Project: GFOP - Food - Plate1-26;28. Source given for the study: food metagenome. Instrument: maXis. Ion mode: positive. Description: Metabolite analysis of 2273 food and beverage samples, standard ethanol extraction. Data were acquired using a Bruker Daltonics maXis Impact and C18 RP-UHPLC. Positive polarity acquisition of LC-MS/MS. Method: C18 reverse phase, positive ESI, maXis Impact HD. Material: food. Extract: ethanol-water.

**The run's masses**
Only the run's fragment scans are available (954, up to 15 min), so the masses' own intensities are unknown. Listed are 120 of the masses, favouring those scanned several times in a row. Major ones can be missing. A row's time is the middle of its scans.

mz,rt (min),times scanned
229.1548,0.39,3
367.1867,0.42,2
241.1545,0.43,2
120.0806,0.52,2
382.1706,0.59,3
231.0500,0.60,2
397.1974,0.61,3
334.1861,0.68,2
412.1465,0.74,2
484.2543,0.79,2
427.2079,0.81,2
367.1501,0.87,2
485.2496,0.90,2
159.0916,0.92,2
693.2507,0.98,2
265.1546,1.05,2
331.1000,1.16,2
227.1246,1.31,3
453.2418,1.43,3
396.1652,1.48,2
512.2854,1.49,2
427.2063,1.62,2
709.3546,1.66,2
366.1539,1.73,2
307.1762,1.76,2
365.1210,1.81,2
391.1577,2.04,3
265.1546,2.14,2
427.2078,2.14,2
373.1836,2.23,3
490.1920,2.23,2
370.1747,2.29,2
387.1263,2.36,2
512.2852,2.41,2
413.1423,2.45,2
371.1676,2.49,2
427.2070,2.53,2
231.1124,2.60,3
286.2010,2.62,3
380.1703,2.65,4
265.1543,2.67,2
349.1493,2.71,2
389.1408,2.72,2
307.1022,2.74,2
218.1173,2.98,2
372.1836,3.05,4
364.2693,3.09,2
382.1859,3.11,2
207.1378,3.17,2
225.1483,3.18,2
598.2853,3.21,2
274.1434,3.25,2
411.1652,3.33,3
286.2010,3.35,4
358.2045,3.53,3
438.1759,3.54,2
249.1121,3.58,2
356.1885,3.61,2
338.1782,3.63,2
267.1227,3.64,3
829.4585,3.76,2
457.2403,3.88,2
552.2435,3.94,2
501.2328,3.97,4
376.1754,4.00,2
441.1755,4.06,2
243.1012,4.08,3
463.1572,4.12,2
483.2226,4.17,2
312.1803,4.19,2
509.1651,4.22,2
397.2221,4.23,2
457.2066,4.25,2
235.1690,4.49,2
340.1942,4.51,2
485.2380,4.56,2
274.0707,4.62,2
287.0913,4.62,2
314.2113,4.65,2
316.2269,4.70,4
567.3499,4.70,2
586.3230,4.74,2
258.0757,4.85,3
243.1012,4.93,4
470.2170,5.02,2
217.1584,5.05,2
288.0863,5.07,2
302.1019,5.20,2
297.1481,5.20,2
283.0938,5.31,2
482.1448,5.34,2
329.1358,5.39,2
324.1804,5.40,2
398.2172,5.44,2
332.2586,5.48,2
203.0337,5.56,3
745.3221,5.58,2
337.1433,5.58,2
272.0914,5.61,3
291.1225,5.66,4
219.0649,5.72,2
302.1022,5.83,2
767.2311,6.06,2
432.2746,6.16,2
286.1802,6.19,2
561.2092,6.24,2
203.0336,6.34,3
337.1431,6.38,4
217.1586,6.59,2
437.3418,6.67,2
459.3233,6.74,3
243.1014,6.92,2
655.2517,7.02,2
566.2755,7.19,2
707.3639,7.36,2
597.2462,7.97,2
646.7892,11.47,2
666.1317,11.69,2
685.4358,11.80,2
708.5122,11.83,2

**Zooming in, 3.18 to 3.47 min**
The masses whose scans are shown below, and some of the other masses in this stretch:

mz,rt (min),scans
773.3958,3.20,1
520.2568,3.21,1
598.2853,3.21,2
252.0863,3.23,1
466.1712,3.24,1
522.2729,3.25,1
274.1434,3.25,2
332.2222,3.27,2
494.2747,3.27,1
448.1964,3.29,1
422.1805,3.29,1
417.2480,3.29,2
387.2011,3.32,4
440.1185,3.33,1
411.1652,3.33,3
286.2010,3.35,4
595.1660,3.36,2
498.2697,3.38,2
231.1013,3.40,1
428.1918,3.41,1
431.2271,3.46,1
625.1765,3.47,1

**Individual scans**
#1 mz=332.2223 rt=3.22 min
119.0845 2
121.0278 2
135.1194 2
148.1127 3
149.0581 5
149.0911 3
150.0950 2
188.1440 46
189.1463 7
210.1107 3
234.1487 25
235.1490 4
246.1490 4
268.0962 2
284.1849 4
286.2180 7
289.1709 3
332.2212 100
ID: The ion is C20H30NO3+. A better scan would help confirm this. Estimated probability 0.97.
Peak assignments:
  119.0845 C9H11+
  121.0278 C7H5O2+
  148.1127 C10H14N+
  188.1440 C13H18N+
  234.1487 C14H20NO2+
  246.1490 C15H20NO2+
  332.2212 C20H30NO3+ precursor

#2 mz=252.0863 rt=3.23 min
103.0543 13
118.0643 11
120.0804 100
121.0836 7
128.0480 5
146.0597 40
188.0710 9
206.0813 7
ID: Tentatively n-carboxyacetyl-d-phenylalanine, O=C(O)CC(=O)NC(Cc1ccccc1)C(=O)O (C12H13NO5, [M+H]+). Estimated probability 0.52.
Candidates for C12H13NO5 [M+H]+, with the chance of each:
  n-carboxyacetyl-d-phenylalanine, O=C(O)CC(=O)NC(Cc1ccccc1)C(=O)O, p=52%
  other, p=48%
Peak assignments:
  103.0543 C8H7+
  118.0643 C8H8N+
  120.0804 C8H10N+
  146.0597 C9H8NO+
  188.0710 C11H10NO2+
  206.0813 C11H12NO3+

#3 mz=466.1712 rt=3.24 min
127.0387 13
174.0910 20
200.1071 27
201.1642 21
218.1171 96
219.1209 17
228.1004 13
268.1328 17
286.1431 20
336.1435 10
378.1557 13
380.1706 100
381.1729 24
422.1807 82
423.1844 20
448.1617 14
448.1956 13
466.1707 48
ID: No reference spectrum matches. No formula scored well. Precursor loses H2O to 448.1617, CO2 to 422.1807, C3H2O3 to 380.1706. Fragments with one fitting formula: 127.0387 C6H7O3+.

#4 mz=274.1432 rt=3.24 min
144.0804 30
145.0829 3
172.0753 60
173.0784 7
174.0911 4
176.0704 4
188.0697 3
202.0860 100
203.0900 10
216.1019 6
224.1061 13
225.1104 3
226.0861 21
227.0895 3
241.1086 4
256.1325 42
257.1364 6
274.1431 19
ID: C16H20NO3+; most likely C16H19NO3 as [M+H]+. No structure assigned. Estimated probability 0.93. Class: Quinolines and derivatives.
Candidates, with the chance of each:
  COc1c(CC2OC2(C)C)c(=O)n(C)c2ccccc12 as [M+H]+, p=14%
  Edulinine, COc1c(CC(O)C(C)(C)O)c(=O)n(C)c2ccccc12 as [M+H-H2O]+, p=11%
  Orijanone, COc1c(CC(=O)C(C)C)c(=O)n(C)c2ccccc12 as [M+H]+, p=11%
  COc1c2c(nc3c(C)cccc13)OC(C(C)(C)O)C2 as [M+H]+ (in silico), p=6%
  other, p=58%
Peak assignments:
  144.0804 C10H10N+
  172.0753 C11H10NO+
  176.0704 C10H10NO2+
  202.0860 C12H12NO2+
  216.1019 C13H14NO2+
  224.1061 C15H14NO+
  226.0861 C14H12NO2+
  256.1325 C16H18NO2+
  274.1431 C16H20NO3+ precursor

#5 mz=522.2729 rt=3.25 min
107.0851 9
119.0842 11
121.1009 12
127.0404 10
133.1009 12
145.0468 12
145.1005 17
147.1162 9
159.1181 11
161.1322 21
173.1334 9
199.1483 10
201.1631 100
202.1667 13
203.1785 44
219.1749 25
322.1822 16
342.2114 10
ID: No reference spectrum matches. No formula scored well. Fragments with one fitting formula: 161.1322 C12H17+, 147.1162 C11H15+, 145.1005 C11H13+, 133.1009 C10H13+, 121.1009 C9H13+, 107.0851 C8H11+.

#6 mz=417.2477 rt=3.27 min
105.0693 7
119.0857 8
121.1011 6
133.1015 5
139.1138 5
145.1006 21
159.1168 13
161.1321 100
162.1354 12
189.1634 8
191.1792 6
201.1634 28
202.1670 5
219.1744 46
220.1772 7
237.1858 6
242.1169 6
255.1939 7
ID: C21H37O8+; most likely C21H36O8 as [M+H]+. No structure assigned. Estimated probability 0.94. Class: Prenol lipids.
Peak assignments:
  105.0693 C8H9+
  119.0857 C9H11+
  121.1011 C9H13+
  133.1015 C10H13+
  145.1006 C11H13+
  159.1168 C12H15+
  161.1321 C12H17+
  189.1634 C14H21+
  191.1792 C14H23+
  201.1634 C15H21+
  219.1744 C15H23O+

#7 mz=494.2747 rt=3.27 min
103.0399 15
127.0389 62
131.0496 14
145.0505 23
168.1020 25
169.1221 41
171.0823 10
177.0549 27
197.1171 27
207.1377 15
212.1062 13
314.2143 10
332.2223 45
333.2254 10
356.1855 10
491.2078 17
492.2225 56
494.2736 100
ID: Tentative composition C26H40NO8+. Estimated probability 0.73.
Peak assignments:
  127.0389 C6H7O3+
  131.0496 C9H7O+
  168.1020 C9H14NO2+
  169.1221 C10H17O2+
  177.0549 C10H9O3+
  197.1171 C11H17O3+
  207.1377 C13H19O2+
  212.1062 C14H14NO+
  332.2223 C20H30NO3+
  494.2736 C26H40NO8+ precursor

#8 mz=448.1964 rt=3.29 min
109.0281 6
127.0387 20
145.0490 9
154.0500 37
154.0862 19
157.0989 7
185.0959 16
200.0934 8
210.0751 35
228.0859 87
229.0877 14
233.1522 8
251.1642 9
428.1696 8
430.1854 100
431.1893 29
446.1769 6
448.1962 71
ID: Tentative composition C23H30NO8+. Estimated probability 0.53.
Peak assignments:
  109.0281 C6H5O2+
  127.0387 C6H7O3+
  145.0490 C6H9O4+
  154.0500 C7H8NO3+
  154.0862 C8H12NO2+
  185.0959 C13H13O+
  210.0751 C10H12NO4+
  228.0859 C10H14NO5+
  251.1642 C15H23O3+
  430.1854 C23H28NO7+
  448.1962 C23H30NO8+ precursor

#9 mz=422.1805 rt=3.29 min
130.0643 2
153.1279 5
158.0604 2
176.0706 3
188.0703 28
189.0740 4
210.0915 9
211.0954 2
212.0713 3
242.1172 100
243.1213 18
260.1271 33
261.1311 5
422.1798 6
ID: C21H28NO8+; most likely C21H27NO8 as [M+H]+. No structure assigned. Estimated probability 0.93. Class: Quinolines and derivatives.
Candidates for C21H27NO8 [M+H]+, with the chance of each:
  COc1c2c(nc3ccccc13)OC(C)(C)C(OC1OC(CO)C(O)C(O)C1O)C2 (in silico), p=12%
  other, p=88%
Peak assignments:
  153.1279 C10H17O+
  188.0703 C11H10NO2+
  210.0915 C14H12NO+
  242.1172 C15H16NO2+
  260.1271 C15H18NO3+
  422.1798 C21H28NO8+ precursor

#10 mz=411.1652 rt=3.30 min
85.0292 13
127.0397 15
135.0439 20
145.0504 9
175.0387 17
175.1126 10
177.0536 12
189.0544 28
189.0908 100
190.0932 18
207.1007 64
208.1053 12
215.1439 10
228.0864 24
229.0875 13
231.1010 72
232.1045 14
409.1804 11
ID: C20H27O9+; most likely C20H26O9 as [M+H]+. No structure assigned. Estimated probability 0.80.
Candidates for C20H26O9 [M+H]+, with the chance of each:
  CC(COC1OC(CO)C(O)C(O)C1O)C1Cc2c(ccc3c2OC(=O)CC3)O1, p=17%
  CC(C)(OC1OC(CO)C(O)C(O)C1O)C1Cc2c(ccc3c2OC(=O)CC3)O1 (in silico), p=9%
  other, p=74%
Peak assignments:
  85.0292 C4H5O2+
  127.0397 C6H7O3+
  135.0439 C8H7O2+
  175.0387 C10H7O3+
  177.0536 C10H9O3+
  189.0544 C11H9O3+
  189.0908 C12H13O2+
  207.1007 C12H15O3+
  231.1010 C14H15O3+

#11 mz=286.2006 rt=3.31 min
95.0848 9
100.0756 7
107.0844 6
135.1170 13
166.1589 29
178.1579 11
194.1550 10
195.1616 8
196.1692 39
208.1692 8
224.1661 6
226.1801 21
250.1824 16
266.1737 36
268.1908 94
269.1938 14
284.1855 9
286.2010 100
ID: The ion is C15H28NO4+. Estimated probability 0.99.
Peak assignments:
  95.0848 C7H11+
  100.0756 C5H10NO+
  107.0844 C8H11+
  135.1170 C10H15+
  166.1589 C11H20N+
  178.1579 C12H20N+
  196.1692 C12H22NO+
  208.1692 C13H22NO+
  226.1801 C13H24NO2+
  268.1908 C15H26NO3+
  286.2010 C15H28NO4+ precursor

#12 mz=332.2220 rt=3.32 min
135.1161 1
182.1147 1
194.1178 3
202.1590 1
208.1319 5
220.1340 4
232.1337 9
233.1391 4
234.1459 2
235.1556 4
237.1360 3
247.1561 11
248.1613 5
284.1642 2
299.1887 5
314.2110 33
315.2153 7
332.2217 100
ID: The ion is C20H30NO3+. Estimated probability 0.99.
Peak assignments:
  194.1178 C11H16NO2+
  208.1319 C12H18NO2+
  232.1337 C14H18NO2+
  235.1556 C14H21NO2+•
  247.1561 C15H21NO2+•
  284.1642 C18H22NO2+
  299.1887 C19H25NO2+•
  314.2110 C20H28NO2+
  332.2217 C20H30NO3+ precursor

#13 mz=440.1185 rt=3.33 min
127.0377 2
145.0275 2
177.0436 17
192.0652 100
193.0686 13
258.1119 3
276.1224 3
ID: C19H22NO11+; most likely C19H21NO11 as [M+H]+. No structure assigned. Estimated probability 0.83. Class: Organooxygen compounds.
Peak assignments:
  192.0652 C10H10NO3+

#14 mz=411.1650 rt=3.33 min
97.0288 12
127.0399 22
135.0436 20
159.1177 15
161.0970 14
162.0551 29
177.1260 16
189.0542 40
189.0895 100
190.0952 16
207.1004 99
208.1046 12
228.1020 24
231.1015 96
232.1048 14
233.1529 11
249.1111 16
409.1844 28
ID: The ion is C20H27O9+. A better scan would help confirm this. Estimated probability 0.91.
Peak assignments:
  97.0288 C5H5O2+
  135.0436 C8H7O2+
  189.0542 C11H9O3+
  207.1004 C12H15O3+
  231.1015 C14H15O3+
  233.1529 C15H21O2+
  249.1111 C14H17O4+

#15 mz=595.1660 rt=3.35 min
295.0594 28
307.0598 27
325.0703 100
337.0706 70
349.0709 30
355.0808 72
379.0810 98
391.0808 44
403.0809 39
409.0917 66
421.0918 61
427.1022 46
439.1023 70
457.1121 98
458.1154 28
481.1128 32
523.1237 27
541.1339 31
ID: Neutral formula C27H30O15 ([M+H]+); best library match Vicenin 2, SMILES O=c1cc(-c2ccc(O)cc2)oc2c(C3OC(CO)C(O)C(O)C3O)c(O)c(C3OC(CO)C(O)C(O)C3O)c(O)c12. The spectrum does not separate it from 5,7-dihydroxy-3-(4-hydroxyphenyl)-6,8-bis[3,4,5-trihydroxy-6-(hydroxymethyl)oxan-2-yl]chromen-4-one (O=c1c(-c2ccc(O)cc2)coc2c(C3OC(CO)C(O)C(O)C3O)c(O)c(C3OC(CO)C(O)C(O)C3O)c(O)c12). Compound class: Flavonoids.
Peak assignments:
  295.0594 C17H11O5+
  307.0598 C18H11O5+
  325.0703 C18H13O6+
  337.0706 C19H13O6+
  355.0808 C19H15O7+
  427.1022 C22H19O9+
  457.1121 C23H21O10+
  481.1128 C25H21O10+
  523.1237 C27H23O11+
  541.1339 C27H25O12+

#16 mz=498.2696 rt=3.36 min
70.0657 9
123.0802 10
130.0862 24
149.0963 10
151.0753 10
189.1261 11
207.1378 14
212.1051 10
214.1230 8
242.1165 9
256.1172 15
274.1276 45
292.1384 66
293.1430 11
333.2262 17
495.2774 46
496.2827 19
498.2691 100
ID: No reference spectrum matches. No formula scored well. Fragments with one fitting formula: 149.0963 C10H13O+, 130.0862 C6H12NO2+, 123.0802 C8H11O+, 70.0657 C4H8N+.

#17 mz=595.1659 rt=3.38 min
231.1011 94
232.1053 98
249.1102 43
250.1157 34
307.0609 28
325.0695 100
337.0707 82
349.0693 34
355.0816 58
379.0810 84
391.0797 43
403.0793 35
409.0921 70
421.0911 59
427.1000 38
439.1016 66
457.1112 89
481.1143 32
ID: The ion is C27H31O15+.

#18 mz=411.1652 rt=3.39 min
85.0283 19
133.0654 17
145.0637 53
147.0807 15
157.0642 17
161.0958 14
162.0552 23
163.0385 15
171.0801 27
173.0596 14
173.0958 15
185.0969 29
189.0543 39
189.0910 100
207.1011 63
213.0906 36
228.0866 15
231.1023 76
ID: C20H27O9+; most likely C20H26O9 as [M+H]+. No structure assigned. Estimated probability 0.73.
Peak assignments:
  85.0283 C4H5O2+
  133.0654 C9H9O+
  145.0637 C10H9O+
  147.0807 C10H11O+
  157.0642 C11H9O+
  161.0958 C11H13O+
  163.0385 C9H7O3+
  171.0801 C12H11O+
  173.0596 C11H9O2+
  173.0958 C12H13O+
  189.0543 C11H9O3+
  189.0910 C12H13O2+
  207.1011 C12H15O3+
  213.0906 C14H13O2+

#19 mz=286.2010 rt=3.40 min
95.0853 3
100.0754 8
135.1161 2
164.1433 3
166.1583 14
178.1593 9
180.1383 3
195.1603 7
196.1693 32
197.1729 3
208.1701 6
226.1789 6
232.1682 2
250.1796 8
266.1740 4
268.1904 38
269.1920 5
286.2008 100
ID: The ion is C15H28NO4+. Estimated probability 0.98.
Peak assignments:
  95.0853 C7H11+
  100.0754 C5H10NO+
  135.1161 C10H15+
  164.1433 C11H18N+
  166.1583 C11H20N+
  178.1593 C12H20N+
  180.1383 C11H18NO+
  196.1693 C12H22NO+
  208.1701 C13H22NO+
  226.1789 C13H24NO2+
  250.1796 C15H24NO2+
  268.1904 C15H26NO3+
  286.2008 C15H28NO4+ precursor

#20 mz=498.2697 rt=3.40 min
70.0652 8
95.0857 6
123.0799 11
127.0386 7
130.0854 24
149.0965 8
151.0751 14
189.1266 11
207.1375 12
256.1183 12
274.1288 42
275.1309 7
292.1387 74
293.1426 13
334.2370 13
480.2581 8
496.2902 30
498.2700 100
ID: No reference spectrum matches. No formula scored well. Precursor loses H2O to 480.2581. Fragments with one fitting formula: 149.0965 C10H13O+, 127.0386 C6H7O3+, 95.0857 C7H11+, 70.0652 C4H8N+.

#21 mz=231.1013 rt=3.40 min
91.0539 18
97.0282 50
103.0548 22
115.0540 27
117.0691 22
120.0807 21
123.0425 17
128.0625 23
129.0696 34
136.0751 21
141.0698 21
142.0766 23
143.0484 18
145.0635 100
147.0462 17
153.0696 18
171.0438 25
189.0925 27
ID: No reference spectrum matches. No formula scored well. Fragments with one fitting formula: 141.0698 C11H9+, 129.0696 C10H9+, 120.0807 C8H10N+, 117.0691 C9H9+, 115.0540 C9H7+, 97.0282 C5H5O2+, 91.0539 C7H7+. Commonly read as 120.0807 (phenylalanine immonium), 91.0539 (benzyl or tropylium), though other structures fit.

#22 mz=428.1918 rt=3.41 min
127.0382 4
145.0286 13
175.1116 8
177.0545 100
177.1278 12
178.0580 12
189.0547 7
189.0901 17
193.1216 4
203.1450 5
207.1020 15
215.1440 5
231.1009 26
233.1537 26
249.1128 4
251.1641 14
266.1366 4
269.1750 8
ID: Appears at about the same time as scan 10, and the two masses fit one molecule, C20H26O9, as [M+H]+ there and [M+NH4]+ here. So this ion is probably C20H30NO9+.
Peak assignments:
  127.0382 C6H7O3+
  145.0286 C9H5O2+
  175.1116 C12H15O+
  177.0545 C10H9O3+
  177.1278 C12H17O+
  189.0547 C11H9O3+
  189.0901 C12H13O2+
  207.1020 C12H15O3+
  231.1009 C14H15O3+
  233.1537 C15H21O2+
  251.1641 C15H23O3+
  269.1750 C15H25O4+

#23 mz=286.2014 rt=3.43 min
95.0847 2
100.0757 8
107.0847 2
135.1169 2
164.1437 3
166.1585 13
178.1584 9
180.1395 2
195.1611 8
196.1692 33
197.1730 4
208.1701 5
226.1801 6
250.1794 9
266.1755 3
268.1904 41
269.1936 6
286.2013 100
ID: The ion is C15H28NO4+. Estimated probability 0.98.
Peak assignments:
  95.0847 C7H11+
  100.0757 C5H10NO+
  107.0847 C8H11+
  135.1169 C10H15+
  164.1437 C11H18N+
  166.1585 C11H20N+
  178.1584 C12H20N+
  196.1692 C12H22NO+
  208.1701 C13H22NO+
  226.1801 C13H24NO2+
  250.1794 C15H24NO2+
  268.1904 C15H26NO3+
  286.2013 C15H28NO4+ precursor

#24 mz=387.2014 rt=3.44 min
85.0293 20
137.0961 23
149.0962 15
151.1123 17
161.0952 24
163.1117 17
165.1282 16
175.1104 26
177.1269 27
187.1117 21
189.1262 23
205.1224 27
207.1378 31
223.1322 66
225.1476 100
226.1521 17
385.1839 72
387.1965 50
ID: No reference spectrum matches. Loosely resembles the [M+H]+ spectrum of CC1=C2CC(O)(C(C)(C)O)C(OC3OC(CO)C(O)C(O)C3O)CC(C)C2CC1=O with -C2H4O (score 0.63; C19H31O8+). No formula scored well. Precursor loses C6H10O5 to 225.1476, C6H12O6 to 207.1378. Fragments with one fitting formula: 163.1117 C11H15O+, 149.0962 C10H13O+, 137.0961 C9H13O+.

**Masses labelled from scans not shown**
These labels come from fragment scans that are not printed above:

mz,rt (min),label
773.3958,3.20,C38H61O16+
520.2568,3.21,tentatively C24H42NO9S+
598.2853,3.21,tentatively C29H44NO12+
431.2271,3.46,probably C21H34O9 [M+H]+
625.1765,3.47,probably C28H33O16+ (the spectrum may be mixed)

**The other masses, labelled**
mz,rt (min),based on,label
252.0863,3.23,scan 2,"tentatively n-carboxyacetyl-d-phenylalanine, C12H13NO5 [M+H]+"
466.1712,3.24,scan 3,no label
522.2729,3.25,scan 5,no label
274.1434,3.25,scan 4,probably C16H19NO3 [M+H]+
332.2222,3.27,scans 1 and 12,probably C20H30NO3+
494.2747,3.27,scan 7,tentatively C26H40NO8+
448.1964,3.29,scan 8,tentatively C23H30NO8+
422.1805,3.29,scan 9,probably C21H27NO8 [M+H]+
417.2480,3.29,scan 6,probably C21H36O8 [M+H]+
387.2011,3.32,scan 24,no label
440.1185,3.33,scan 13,probably C19H21NO11 [M+H]+
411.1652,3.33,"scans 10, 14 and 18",probably C20H26O9 [M+H]+
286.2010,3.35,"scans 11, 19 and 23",C15H28NO4+
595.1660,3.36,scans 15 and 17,"putatively Vicenin 2 or an isomer, C27H30O15 [M+H]+"
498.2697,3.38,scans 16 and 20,no label
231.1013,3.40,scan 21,no label
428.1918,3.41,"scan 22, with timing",probably [M+NH4]+ of the molecule that gives 411.1652 (C20H26O9)

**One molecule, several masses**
- At 3.33 min, 2 masses probably come from one molecule, C20H26O9: 411.1652 [M+H]+ and 428.1918 [M+NH4]+.